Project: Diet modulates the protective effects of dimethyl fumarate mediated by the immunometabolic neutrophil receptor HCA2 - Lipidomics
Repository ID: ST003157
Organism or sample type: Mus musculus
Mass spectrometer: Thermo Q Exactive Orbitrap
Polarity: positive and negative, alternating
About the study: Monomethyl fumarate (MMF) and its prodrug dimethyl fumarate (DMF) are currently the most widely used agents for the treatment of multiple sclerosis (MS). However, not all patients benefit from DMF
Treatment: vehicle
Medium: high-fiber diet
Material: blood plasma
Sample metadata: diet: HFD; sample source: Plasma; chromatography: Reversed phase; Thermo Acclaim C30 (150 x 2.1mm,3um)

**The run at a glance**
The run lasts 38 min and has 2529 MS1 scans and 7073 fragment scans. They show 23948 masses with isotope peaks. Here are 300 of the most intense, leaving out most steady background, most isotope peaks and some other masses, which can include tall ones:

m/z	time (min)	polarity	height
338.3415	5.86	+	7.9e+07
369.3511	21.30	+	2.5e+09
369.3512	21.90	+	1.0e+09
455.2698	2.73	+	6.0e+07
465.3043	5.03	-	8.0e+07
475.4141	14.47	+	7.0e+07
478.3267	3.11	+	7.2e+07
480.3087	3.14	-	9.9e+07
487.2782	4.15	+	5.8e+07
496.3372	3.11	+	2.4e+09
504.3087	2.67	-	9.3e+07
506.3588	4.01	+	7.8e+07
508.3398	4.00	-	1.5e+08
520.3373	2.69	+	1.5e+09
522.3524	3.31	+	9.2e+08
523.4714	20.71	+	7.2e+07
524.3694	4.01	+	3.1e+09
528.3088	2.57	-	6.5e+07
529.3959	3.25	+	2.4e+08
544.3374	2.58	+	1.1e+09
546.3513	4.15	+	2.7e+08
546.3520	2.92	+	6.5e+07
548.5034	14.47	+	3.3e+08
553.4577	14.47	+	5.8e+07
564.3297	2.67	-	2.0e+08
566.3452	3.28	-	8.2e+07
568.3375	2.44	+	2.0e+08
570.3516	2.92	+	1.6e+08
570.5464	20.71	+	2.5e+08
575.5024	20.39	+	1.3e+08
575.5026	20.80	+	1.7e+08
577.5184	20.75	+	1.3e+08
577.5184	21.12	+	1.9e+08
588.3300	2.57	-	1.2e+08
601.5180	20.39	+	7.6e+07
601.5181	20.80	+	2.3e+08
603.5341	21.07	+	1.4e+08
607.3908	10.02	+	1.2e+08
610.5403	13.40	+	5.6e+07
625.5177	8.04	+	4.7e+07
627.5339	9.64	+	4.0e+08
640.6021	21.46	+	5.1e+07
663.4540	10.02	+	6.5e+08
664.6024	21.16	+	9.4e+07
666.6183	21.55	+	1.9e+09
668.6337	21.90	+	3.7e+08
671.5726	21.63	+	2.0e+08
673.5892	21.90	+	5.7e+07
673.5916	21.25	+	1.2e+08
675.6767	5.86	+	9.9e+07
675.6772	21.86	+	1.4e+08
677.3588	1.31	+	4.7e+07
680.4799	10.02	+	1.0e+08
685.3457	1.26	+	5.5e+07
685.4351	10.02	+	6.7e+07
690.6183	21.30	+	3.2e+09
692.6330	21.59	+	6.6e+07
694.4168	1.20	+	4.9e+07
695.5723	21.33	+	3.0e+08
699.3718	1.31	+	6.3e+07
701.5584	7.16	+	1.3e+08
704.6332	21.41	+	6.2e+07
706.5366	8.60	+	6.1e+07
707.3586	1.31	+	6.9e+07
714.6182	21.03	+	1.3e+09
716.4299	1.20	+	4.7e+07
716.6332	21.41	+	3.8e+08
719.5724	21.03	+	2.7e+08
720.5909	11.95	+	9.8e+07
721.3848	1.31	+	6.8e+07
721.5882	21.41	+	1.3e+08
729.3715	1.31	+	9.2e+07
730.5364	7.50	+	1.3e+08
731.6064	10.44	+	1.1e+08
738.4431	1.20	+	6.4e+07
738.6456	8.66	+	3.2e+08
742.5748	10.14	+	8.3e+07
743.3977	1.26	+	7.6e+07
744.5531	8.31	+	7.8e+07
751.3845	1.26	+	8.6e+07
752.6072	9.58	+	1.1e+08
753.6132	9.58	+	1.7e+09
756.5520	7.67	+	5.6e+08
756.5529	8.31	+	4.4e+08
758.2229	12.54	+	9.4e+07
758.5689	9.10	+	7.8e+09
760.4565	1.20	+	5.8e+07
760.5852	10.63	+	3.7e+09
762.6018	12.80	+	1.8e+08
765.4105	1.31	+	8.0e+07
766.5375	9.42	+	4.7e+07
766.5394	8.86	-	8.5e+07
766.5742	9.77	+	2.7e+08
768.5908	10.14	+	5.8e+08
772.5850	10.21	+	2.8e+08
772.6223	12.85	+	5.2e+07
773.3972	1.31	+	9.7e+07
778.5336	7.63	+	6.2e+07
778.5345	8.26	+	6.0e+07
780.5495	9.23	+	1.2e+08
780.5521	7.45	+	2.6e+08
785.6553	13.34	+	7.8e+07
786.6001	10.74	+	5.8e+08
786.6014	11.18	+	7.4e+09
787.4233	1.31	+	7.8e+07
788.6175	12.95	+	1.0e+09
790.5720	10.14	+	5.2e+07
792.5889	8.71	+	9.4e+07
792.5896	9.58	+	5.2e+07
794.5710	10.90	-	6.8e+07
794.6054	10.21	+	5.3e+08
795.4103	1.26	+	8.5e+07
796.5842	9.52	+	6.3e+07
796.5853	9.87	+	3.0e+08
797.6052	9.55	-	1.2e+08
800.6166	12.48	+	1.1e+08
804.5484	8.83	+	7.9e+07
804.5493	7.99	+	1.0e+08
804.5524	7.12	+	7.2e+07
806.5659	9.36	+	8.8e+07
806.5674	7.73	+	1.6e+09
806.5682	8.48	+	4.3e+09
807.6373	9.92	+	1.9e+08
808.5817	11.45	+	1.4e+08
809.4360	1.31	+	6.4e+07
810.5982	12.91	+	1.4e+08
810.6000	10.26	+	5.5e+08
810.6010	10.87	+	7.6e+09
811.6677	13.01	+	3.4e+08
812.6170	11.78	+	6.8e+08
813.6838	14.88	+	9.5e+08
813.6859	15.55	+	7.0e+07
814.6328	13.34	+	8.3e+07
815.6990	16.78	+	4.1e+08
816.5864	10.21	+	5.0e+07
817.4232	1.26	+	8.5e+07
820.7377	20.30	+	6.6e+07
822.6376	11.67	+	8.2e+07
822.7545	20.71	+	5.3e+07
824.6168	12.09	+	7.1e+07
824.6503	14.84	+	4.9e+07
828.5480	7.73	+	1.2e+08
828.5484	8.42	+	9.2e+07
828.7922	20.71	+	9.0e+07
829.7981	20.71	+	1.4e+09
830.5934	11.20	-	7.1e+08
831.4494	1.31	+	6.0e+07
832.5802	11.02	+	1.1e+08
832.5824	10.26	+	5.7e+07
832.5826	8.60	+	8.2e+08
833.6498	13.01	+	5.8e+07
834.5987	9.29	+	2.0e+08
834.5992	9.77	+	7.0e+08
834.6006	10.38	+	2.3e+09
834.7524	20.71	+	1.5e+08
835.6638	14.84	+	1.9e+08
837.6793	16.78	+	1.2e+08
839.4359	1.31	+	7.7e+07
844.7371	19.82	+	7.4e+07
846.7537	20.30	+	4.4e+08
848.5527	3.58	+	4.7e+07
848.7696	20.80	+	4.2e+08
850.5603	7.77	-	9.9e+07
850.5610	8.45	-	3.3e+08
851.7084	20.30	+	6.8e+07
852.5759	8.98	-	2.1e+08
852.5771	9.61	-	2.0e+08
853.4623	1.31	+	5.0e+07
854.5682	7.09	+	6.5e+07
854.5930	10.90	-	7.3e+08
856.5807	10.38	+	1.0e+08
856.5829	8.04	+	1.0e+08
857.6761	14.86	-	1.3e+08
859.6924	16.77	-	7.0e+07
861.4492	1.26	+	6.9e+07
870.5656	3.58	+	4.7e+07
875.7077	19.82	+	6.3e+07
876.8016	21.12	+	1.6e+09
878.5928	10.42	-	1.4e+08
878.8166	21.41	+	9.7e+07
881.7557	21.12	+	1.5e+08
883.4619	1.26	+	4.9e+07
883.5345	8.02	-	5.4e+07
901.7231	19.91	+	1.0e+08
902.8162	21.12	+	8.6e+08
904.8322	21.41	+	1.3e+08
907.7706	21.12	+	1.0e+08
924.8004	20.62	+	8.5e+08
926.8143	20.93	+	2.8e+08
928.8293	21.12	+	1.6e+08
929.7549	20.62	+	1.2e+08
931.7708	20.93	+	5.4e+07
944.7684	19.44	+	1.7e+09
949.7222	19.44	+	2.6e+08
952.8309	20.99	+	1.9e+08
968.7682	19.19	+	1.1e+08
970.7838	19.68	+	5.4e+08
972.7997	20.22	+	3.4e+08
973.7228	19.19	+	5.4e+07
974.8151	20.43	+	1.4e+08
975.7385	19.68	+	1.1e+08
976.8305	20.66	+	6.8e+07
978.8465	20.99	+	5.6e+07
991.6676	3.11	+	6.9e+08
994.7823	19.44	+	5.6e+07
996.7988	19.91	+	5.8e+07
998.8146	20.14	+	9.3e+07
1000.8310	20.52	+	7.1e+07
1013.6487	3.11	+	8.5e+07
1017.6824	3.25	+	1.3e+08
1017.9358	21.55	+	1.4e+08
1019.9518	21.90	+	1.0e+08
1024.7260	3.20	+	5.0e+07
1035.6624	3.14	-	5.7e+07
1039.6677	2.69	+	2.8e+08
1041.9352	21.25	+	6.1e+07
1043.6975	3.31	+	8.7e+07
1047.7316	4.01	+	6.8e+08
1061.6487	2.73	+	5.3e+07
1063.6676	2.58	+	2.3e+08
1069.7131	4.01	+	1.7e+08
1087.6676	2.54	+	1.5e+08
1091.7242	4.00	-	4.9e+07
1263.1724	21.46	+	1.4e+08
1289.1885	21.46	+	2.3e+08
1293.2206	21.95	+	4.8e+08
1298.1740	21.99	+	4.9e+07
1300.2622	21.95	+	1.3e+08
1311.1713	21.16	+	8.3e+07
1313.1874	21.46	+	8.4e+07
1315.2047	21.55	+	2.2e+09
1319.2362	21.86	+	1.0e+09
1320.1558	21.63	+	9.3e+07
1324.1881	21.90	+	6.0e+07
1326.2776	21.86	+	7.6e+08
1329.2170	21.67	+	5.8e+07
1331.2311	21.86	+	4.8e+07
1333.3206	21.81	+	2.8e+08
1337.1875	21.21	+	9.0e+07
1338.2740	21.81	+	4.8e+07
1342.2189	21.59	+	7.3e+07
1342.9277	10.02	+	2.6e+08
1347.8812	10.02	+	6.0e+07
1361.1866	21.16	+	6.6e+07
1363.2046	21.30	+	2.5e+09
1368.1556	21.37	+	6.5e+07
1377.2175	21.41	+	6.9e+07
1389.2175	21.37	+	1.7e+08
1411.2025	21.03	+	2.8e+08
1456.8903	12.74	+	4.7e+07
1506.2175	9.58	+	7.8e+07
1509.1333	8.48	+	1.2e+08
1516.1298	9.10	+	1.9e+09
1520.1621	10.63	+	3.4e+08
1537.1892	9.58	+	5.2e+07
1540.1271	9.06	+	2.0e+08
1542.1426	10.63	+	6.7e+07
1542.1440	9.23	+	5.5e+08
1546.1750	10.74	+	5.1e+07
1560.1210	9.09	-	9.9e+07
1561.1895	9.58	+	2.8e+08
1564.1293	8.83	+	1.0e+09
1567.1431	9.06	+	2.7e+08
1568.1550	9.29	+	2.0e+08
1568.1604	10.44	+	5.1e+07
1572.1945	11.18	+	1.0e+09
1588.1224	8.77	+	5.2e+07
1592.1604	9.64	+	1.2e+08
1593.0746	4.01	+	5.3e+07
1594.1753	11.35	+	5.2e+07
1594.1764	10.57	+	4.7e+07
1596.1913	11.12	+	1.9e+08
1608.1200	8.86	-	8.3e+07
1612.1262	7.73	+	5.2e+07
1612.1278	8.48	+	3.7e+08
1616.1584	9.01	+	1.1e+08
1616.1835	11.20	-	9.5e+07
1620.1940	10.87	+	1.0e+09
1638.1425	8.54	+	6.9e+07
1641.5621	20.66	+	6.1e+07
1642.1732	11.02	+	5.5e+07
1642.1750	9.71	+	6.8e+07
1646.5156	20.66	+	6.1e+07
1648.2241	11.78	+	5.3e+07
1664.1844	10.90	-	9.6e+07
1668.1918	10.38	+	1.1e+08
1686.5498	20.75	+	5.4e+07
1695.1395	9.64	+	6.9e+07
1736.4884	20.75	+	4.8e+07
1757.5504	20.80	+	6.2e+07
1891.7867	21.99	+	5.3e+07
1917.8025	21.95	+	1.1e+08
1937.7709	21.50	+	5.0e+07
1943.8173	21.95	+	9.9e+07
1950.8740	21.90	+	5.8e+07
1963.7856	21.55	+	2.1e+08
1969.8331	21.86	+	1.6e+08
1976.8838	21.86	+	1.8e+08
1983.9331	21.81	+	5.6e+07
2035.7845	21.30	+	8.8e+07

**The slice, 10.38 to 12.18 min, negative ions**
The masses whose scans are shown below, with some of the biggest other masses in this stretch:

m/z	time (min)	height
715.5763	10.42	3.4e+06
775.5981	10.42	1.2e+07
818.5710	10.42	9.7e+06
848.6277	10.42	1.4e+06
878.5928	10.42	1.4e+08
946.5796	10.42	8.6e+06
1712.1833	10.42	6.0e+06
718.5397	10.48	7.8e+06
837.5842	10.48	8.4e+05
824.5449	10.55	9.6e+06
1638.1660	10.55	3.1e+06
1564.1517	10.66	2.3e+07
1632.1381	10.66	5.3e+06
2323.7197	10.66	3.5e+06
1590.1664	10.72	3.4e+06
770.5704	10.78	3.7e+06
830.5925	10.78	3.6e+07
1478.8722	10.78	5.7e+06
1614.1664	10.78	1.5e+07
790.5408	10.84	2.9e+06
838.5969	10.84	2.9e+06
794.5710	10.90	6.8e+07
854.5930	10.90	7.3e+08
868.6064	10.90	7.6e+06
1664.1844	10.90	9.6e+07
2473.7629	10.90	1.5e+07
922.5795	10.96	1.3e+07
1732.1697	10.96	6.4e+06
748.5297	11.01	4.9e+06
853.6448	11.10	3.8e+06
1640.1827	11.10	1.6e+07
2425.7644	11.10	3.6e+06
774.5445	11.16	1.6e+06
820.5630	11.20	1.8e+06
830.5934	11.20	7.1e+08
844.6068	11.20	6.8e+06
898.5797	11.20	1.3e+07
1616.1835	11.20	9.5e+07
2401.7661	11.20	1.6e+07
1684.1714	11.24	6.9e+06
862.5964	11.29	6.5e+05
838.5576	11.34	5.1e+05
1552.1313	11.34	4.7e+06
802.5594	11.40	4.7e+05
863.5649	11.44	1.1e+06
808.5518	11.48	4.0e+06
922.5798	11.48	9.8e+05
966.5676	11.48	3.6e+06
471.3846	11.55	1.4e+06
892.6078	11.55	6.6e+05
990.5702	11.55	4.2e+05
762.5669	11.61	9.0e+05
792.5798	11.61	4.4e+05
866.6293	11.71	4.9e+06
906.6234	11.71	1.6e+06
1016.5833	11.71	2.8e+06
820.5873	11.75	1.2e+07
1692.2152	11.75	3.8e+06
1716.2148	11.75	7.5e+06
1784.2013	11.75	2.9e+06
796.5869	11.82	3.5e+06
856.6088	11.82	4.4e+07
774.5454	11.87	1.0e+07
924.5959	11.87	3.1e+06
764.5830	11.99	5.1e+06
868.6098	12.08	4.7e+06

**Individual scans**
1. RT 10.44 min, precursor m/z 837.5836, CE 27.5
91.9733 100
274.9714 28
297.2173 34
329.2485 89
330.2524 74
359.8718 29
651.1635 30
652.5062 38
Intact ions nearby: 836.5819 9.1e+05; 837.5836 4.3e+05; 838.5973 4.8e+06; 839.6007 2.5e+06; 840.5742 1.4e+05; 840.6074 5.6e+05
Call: Best ion formula, uncertain: C47H83NO9P-. The selected precursor is its M+1 isotope peak.

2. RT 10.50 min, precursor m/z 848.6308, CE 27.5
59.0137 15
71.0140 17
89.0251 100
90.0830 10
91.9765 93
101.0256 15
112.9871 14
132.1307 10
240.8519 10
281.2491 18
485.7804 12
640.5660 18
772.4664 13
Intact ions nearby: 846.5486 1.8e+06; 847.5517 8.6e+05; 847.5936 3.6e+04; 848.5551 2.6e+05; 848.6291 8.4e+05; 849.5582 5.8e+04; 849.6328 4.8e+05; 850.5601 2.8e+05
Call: By mass alone: 89.0251 C3H5O3-, 71.0140 C3H3O2-, 59.0137 C2H3O2-. Often a marker: 89.0251 (lactate); isomers are possible. No formula scored well. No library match.

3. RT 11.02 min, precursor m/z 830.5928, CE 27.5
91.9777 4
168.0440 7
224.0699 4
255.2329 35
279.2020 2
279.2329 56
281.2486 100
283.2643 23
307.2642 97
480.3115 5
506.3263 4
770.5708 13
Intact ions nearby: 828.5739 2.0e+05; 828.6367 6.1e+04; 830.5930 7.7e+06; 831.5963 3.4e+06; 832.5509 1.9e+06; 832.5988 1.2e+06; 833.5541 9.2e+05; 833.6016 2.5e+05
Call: Fragments are those of a phosphatidylcholine. Mass fits PC 36:2, C44H84NO8P, as [M+HCOO]-.
Assigned peaks:
770.5708 = C43H81NO8P- (C2H4O2 lost)
506.3263 = C25H49NO7P-
480.3115 = C23H47NO7P-
307.2642 = C20H35O2-
283.2643 = C18H35O2-
281.2486 = C18H33O2-
279.2329 = C18H31O2-
255.2329 = C16H31O2-
224.0699 = C7H15NO5P-
168.0440 = C4H11NO4P-

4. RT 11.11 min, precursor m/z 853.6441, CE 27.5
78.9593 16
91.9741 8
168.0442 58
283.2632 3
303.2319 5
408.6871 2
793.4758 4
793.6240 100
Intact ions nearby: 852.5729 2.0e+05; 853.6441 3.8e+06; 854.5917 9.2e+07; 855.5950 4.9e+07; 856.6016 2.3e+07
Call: Probably SM 42:4;O2, C47H89N2O6P, as [M+HCOO]-. A better scan would help confirm this. Estimated probability 0.82.
Assigned peaks:
793.6240 = C46H86N2O6P- (C2H4O2 lost)
168.0442 = C4H11NO4P-
78.9593 = O3P-

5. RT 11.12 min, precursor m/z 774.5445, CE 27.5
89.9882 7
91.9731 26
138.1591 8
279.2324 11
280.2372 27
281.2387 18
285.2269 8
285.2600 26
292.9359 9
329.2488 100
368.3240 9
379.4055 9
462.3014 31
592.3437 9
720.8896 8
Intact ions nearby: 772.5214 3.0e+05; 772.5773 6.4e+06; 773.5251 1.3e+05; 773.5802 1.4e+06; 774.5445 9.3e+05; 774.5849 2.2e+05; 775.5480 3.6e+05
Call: Ion C45H77NO7P-, likely [M-H]- of C45H78NO7P; structure open. Estimated probability 0.87. Class: Glycerophospholipids.
Assigned peaks:
592.3437 = C32H51NO7P-
462.3014 = C23H45NO6P-
329.2488 = C22H33O2-
285.2600 = C21H33-
279.2324 = C18H31O2-

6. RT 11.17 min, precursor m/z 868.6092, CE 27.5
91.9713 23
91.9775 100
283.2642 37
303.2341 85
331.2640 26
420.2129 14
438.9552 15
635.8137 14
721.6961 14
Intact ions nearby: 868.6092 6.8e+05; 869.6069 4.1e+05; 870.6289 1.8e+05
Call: The ion is C48H87NO10P-. A better scan would help confirm this. Some main peaks are unassigned, so the spectrum may be mixed.

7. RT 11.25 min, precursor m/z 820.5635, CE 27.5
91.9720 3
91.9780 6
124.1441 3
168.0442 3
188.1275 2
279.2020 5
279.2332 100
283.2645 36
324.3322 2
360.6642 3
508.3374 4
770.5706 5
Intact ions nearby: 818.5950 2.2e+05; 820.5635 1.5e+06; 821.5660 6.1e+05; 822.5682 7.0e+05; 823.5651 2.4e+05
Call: This mass peaks at the same time as that of scan 3, and together they fit one molecule, C44H84NO8P, as [M+HCOO]- there and [M+Cl]- here. Tentatively the lipid PC 36:2 (C44H84NO8P, [M+Cl]-). Estimated probability 0.67.
Assigned peaks:
283.2645 = C18H35O2-
279.2332 = C18H31O2-

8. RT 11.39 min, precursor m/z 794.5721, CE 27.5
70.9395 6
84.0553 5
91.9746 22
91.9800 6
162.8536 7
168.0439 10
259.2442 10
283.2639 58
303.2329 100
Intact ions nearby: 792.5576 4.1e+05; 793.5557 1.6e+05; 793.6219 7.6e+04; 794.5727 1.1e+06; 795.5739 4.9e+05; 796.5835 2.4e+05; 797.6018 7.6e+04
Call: Ion C45H81NO8P-, likely [M-H]- of C45H82NO8P; structure open. Estimated probability 0.96. Class: Glycerophospholipids.
Assigned peaks:
303.2329 = C20H31O2-
283.2639 = C18H35O2-
259.2442 = C19H31-
168.0439 = C4H11NO4P-

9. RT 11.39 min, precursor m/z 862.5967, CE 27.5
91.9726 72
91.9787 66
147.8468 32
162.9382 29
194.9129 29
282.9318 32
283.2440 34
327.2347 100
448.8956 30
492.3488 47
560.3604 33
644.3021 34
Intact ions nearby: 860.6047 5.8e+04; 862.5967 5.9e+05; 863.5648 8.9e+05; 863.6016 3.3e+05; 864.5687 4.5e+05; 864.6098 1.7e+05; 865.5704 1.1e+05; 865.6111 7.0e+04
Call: Probably PC O-40:7, C48H84NO7P, as [M+HCOO]-. Some main peaks are unassigned, so the spectrum may be mixed.

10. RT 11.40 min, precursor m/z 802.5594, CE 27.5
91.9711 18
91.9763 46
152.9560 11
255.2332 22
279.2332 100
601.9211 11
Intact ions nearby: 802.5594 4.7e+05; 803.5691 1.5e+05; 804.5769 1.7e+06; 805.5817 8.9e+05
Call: Tentatively the lipid PC 34:2 (C42H80NO8P, [M+HCOO]-). Estimated probability 0.50.
Assigned peaks:
279.2332 = C18H31O2-
255.2332 = C16H31O2-

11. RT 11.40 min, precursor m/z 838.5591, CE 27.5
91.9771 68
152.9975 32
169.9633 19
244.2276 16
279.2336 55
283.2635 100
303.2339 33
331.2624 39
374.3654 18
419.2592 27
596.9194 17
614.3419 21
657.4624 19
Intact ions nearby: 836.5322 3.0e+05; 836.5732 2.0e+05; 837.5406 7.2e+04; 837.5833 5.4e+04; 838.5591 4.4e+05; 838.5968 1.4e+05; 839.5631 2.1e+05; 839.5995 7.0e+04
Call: Best ion formula, uncertain: C46H81NO10P-. Estimated probability 0.88. Class: Glycerophospholipids.
Assigned peaks:
374.3654 = C22H48NO3-
331.2624 = C22H35O2-
303.2339 = C20H31O2-
283.2635 = C18H35O2-
279.2336 = C18H31O2-
244.2276 = C14H30NO2-
152.9975 = C3H6O5P-

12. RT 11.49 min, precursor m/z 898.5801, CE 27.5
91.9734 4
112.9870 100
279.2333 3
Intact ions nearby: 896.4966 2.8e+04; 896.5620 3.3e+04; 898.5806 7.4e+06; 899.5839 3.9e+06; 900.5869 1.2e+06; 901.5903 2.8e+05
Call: This mass peaks at the same time as that of scan 3, and together they fit one molecule, C44H84NO8P, as [M+HCOO]- there and [M+HCOO+HCOONa]- here. The ion is then C46H86NNaO12P-.
Assigned peaks:
112.9870 = C2H2NaO4-

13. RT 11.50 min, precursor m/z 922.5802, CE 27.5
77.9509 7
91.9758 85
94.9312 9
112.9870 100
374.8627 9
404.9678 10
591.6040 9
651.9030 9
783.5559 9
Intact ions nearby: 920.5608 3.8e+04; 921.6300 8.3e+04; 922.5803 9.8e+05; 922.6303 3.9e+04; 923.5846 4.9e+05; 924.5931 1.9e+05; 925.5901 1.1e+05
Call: Tentatively the lipid PS 42:6 (C48H82NO10P, [M+CH3COO]-). A better scan would help confirm this. Estimated probability 0.70.
Assigned peaks:
783.5559 = C44H80O9P-
112.9870 = C4HO4-

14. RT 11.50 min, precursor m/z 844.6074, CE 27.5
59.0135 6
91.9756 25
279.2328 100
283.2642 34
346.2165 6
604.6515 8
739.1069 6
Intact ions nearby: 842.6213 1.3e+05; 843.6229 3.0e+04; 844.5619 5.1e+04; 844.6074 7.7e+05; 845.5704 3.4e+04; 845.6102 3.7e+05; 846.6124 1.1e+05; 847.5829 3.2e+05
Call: Tentatively the lipid PC 36:2 (C44H84NO8P, [M+CH3COO]-). Estimated probability 0.66.
Assigned peaks:
283.2642 = C18H35O2-
279.2328 = C18H31O2-
59.0135 = C2H3O2-

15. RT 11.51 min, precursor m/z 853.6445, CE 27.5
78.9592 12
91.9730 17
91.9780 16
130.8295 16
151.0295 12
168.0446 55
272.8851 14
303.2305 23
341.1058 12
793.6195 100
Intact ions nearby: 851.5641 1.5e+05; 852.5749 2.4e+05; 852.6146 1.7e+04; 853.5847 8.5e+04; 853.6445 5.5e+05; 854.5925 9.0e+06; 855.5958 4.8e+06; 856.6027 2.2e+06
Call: Probably SM 42:4;O2, C47H89N2O6P, as [M+HCOO]-. Estimated probability 0.85.
Assigned peaks:
303.2305 = C15H31N2O4-
78.9592 = O3P-

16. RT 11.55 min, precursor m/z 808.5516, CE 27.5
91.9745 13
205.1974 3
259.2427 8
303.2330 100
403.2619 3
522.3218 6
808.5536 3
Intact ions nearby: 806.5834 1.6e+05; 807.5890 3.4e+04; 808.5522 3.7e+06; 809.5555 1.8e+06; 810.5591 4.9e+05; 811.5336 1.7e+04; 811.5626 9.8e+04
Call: Ion C45H79NO9P-, likely [M-H]- of C45H80NO9P; structure open. Estimated probability 0.84. Class: Glycerophospholipids.
Chance of each structure for C45H80NO9P [M-H]-:
19% CCCCCC=CCC=CCC=CCC=CCCCC(=O)OC(COC(C)=O)COP(=O)(O)OCCNC(=O)CCCCCCCCCCCCCCCCC
12% CCCCCC=CCC=CCC=CCC=CCCCC(=O)OCC(COP(=O)(O)OCCNC(=O)CCCCCCCCCCCCCCCCC)OC(C)=O
3% CCCCCC=CCC=CCC=CCC=CCCCC(=O)OCC(COP(=O)(O)OCCNC(=O)CCCCCCC)OC(=O)CCCCCCCCCCC
3% CCCCCC=CCC=CCC=CCC=CCCCC(=O)OCC(COP(=O)(O)OCCNC(=O)CCCCC)OC(=O)CCCCCCCCCCCCC
63% not listed
Assigned peaks:
808.5536 = precursor
522.3218 = C25H49NO8P-
303.2330 = C20H31O2-
259.2427 = C19H31-

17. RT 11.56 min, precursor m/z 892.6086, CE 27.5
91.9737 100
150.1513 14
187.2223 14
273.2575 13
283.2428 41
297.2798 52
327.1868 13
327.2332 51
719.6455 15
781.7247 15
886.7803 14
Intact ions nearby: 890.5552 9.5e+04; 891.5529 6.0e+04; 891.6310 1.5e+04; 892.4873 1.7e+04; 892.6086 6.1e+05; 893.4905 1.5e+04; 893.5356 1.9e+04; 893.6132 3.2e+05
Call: Best ion formula, uncertain: C50H87NO10P-.

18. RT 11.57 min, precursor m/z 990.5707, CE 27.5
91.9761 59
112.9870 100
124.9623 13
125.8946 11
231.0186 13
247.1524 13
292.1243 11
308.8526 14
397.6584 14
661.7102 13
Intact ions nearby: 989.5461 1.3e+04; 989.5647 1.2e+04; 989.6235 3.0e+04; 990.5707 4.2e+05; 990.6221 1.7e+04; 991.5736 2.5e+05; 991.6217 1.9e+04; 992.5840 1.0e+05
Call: Best ion formula, uncertain: C51H86NNaO14P-. This ion alone may not settle the call. Estimated probability 0.57.
Assigned peaks:
231.0186 = C10H9NaO3P-

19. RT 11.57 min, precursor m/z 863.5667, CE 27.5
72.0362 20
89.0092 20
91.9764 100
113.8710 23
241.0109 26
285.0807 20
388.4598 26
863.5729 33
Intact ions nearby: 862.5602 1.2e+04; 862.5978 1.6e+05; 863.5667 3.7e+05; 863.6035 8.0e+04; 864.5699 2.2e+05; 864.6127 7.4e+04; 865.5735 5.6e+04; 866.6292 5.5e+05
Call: Probably PI 36:1, C45H85O13P, as [M-H]-. Estimated probability 0.76.
Assigned peaks:
863.5729 = precursor
241.0109 = C6H10O8P-

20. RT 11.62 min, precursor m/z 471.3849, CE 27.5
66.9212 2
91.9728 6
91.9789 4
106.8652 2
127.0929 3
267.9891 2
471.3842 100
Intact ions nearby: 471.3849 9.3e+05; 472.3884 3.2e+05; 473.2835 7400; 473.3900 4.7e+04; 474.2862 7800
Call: Best ion formula, uncertain: C31H51O3-. A better scan would help confirm this.

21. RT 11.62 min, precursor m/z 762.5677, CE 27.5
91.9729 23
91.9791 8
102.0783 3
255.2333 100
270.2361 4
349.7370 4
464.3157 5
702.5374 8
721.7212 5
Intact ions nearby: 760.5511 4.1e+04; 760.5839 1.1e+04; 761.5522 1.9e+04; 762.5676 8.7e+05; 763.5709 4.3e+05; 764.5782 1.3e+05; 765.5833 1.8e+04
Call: Ion C41H81NO9P-, likely [M+HCOO]- of C40H80NO7P; structure open. Estimated probability 0.83. Class: Glycerophospholipids. A better scan would help confirm this.
Assigned peaks:
464.3157 = C23H47NO6P-
255.2333 = C16H31O2-

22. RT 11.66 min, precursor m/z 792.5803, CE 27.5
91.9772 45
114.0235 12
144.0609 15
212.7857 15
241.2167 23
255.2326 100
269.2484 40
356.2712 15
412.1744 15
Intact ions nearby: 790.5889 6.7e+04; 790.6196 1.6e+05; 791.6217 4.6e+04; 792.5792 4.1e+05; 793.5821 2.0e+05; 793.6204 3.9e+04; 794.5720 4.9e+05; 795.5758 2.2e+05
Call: Tentatively the lipid PC 33:0 (C41H82NO8P, [M+HCOO]-). A better scan would help confirm this. Estimated probability 0.66.
Assigned peaks:
269.2484 = C17H33O2-
255.2326 = C16H31O2-
241.2167 = C15H29O2-

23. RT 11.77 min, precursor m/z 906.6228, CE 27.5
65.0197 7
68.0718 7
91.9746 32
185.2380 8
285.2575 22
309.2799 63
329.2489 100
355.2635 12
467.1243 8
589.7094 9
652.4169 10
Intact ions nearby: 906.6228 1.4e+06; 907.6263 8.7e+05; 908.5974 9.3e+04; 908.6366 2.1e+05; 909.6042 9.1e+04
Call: The ion is C51H89NO10P-. Estimated probability 0.95. Class: Glycerophospholipids. A better scan would help confirm this.
Assigned peaks:
652.4169 = C32H63NO10P-
329.2489 = C22H33O2-
309.2799 = C20H37O2-
285.2575 = C21H33-

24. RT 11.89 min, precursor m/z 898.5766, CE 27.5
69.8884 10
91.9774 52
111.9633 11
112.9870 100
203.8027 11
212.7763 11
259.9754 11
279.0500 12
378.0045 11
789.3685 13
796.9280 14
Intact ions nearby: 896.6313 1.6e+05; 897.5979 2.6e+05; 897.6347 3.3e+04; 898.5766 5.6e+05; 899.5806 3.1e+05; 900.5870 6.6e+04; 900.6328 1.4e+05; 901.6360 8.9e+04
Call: This mass peaks at the same time as that of scan 3, and together they fit one molecule, C44H84NO8P, as [M+HCOO]- there and [M+HCOO+HCOONa]- here. The ion is then C46H86NNaO12P-.

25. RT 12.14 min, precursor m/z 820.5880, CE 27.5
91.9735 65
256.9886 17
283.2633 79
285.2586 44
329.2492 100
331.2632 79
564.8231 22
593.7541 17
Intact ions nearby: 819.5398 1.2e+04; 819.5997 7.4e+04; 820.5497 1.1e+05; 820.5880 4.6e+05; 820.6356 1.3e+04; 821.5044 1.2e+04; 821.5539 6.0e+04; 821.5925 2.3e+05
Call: Best ion formula, uncertain: C47H83NO8P-. This ion alone may not settle the call. Estimated probability 0.63.
Assigned peaks:
331.2632 = C22H35O2-
329.2492 = C22H33O2-
285.2586 = C21H33-
283.2633 = C18H35O2-

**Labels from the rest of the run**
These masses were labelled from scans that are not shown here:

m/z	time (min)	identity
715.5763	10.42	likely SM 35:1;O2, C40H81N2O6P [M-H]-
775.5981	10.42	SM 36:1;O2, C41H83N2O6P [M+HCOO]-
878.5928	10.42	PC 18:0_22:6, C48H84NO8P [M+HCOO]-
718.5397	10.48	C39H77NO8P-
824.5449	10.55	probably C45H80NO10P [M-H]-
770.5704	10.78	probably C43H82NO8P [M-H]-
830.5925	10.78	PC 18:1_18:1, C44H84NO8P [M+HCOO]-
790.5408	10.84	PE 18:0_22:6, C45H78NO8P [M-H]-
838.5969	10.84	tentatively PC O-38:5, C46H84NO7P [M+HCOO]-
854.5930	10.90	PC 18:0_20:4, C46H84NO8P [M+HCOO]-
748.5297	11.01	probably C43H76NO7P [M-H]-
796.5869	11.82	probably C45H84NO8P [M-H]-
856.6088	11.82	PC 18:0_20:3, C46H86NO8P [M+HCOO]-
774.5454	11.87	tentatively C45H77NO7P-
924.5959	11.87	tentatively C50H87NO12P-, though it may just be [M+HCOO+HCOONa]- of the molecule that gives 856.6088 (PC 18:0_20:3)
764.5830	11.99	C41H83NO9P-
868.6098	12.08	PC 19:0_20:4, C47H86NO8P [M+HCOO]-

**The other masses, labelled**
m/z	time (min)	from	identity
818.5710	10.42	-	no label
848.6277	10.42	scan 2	no label
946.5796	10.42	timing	probably [M+HCOO+HCOONa]- of the molecule that gives 878.5928 (PC 18:0_22:6)
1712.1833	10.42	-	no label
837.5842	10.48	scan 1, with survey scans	probably an isotope peak of 836.5818
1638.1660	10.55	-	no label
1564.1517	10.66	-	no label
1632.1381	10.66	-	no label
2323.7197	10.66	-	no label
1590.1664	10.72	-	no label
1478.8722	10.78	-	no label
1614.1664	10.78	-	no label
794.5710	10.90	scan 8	probably C45H82NO8P [M-H]-
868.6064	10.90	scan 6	probably C48H87NO10P- (the spectrum may be mixed)
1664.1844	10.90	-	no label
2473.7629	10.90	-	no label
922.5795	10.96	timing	probably [M+HCOO+HCOONa]- of the molecule that gives 854.5930 (PC 18:0_20:4)
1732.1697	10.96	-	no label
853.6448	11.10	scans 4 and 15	likely SM 42:4;O2, C47H89N2O6P [M+HCOO]-
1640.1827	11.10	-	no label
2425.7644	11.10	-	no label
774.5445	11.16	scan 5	probably C45H78NO7P [M-H]-
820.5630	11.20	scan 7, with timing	probably [M+Cl]- of the molecule that gives 830.5934 (PC 36:2)
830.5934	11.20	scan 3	PC 36:2, C44H84NO8P [M+HCOO]-
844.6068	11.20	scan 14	tentatively PC 36:2, C44H84NO8P [M+CH3COO]-
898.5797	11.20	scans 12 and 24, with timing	probably [M+HCOO+HCOONa]- of the molecule that gives 830.5934 (PC 36:2)
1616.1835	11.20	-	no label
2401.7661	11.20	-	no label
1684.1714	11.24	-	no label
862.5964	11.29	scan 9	likely PC O-40:7, C48H84NO7P [M+HCOO]- (the spectrum may be mixed)
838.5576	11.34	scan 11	tentatively C46H81NO10P-
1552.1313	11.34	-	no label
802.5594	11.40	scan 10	tentatively PC 34:2, C42H80NO8P [M+HCOO]-
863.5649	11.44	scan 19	likely PI 36:1, C45H85O13P [M-H]-
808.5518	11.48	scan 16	probably C45H80NO9P [M-H]-
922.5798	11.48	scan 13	tentatively PS 42:6, C48H82NO10P [M+CH3COO]-
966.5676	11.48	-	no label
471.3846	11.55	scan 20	tentatively C31H51O3-
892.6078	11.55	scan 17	tentatively C50H87NO10P-
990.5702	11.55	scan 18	tentatively C51H86NNaO14P-
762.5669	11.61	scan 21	probably C40H80NO7P [M+HCOO]-
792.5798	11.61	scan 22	tentatively PC 33:0, C41H82NO8P [M+HCOO]-
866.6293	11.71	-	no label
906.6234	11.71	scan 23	probably C51H89NO10P-
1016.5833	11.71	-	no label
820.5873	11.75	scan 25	tentatively C47H83NO8P-
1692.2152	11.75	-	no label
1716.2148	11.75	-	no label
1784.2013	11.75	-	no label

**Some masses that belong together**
- At 10.42 min, 2 masses probably come from one molecule, PC 18:0_22:6 (C48H84NO8P): 878.5928 [M+HCOO]- and 946.5796 [M+HCOO+HCOONa]-.
- At 10.90 min, 2 masses probably come from one molecule, PC 18:0_20:4 (C46H84NO8P): 854.5930 [M+HCOO]- and 922.5795 [M+HCOO+HCOONa]-.
- At 11.20 min, 3 masses probably come from one molecule, PC 36:2 (C44H84NO8P): 830.5934 [M+HCOO]-, 820.5630 [M+Cl]- and 898.5797 [M+HCOO+HCOONa]-.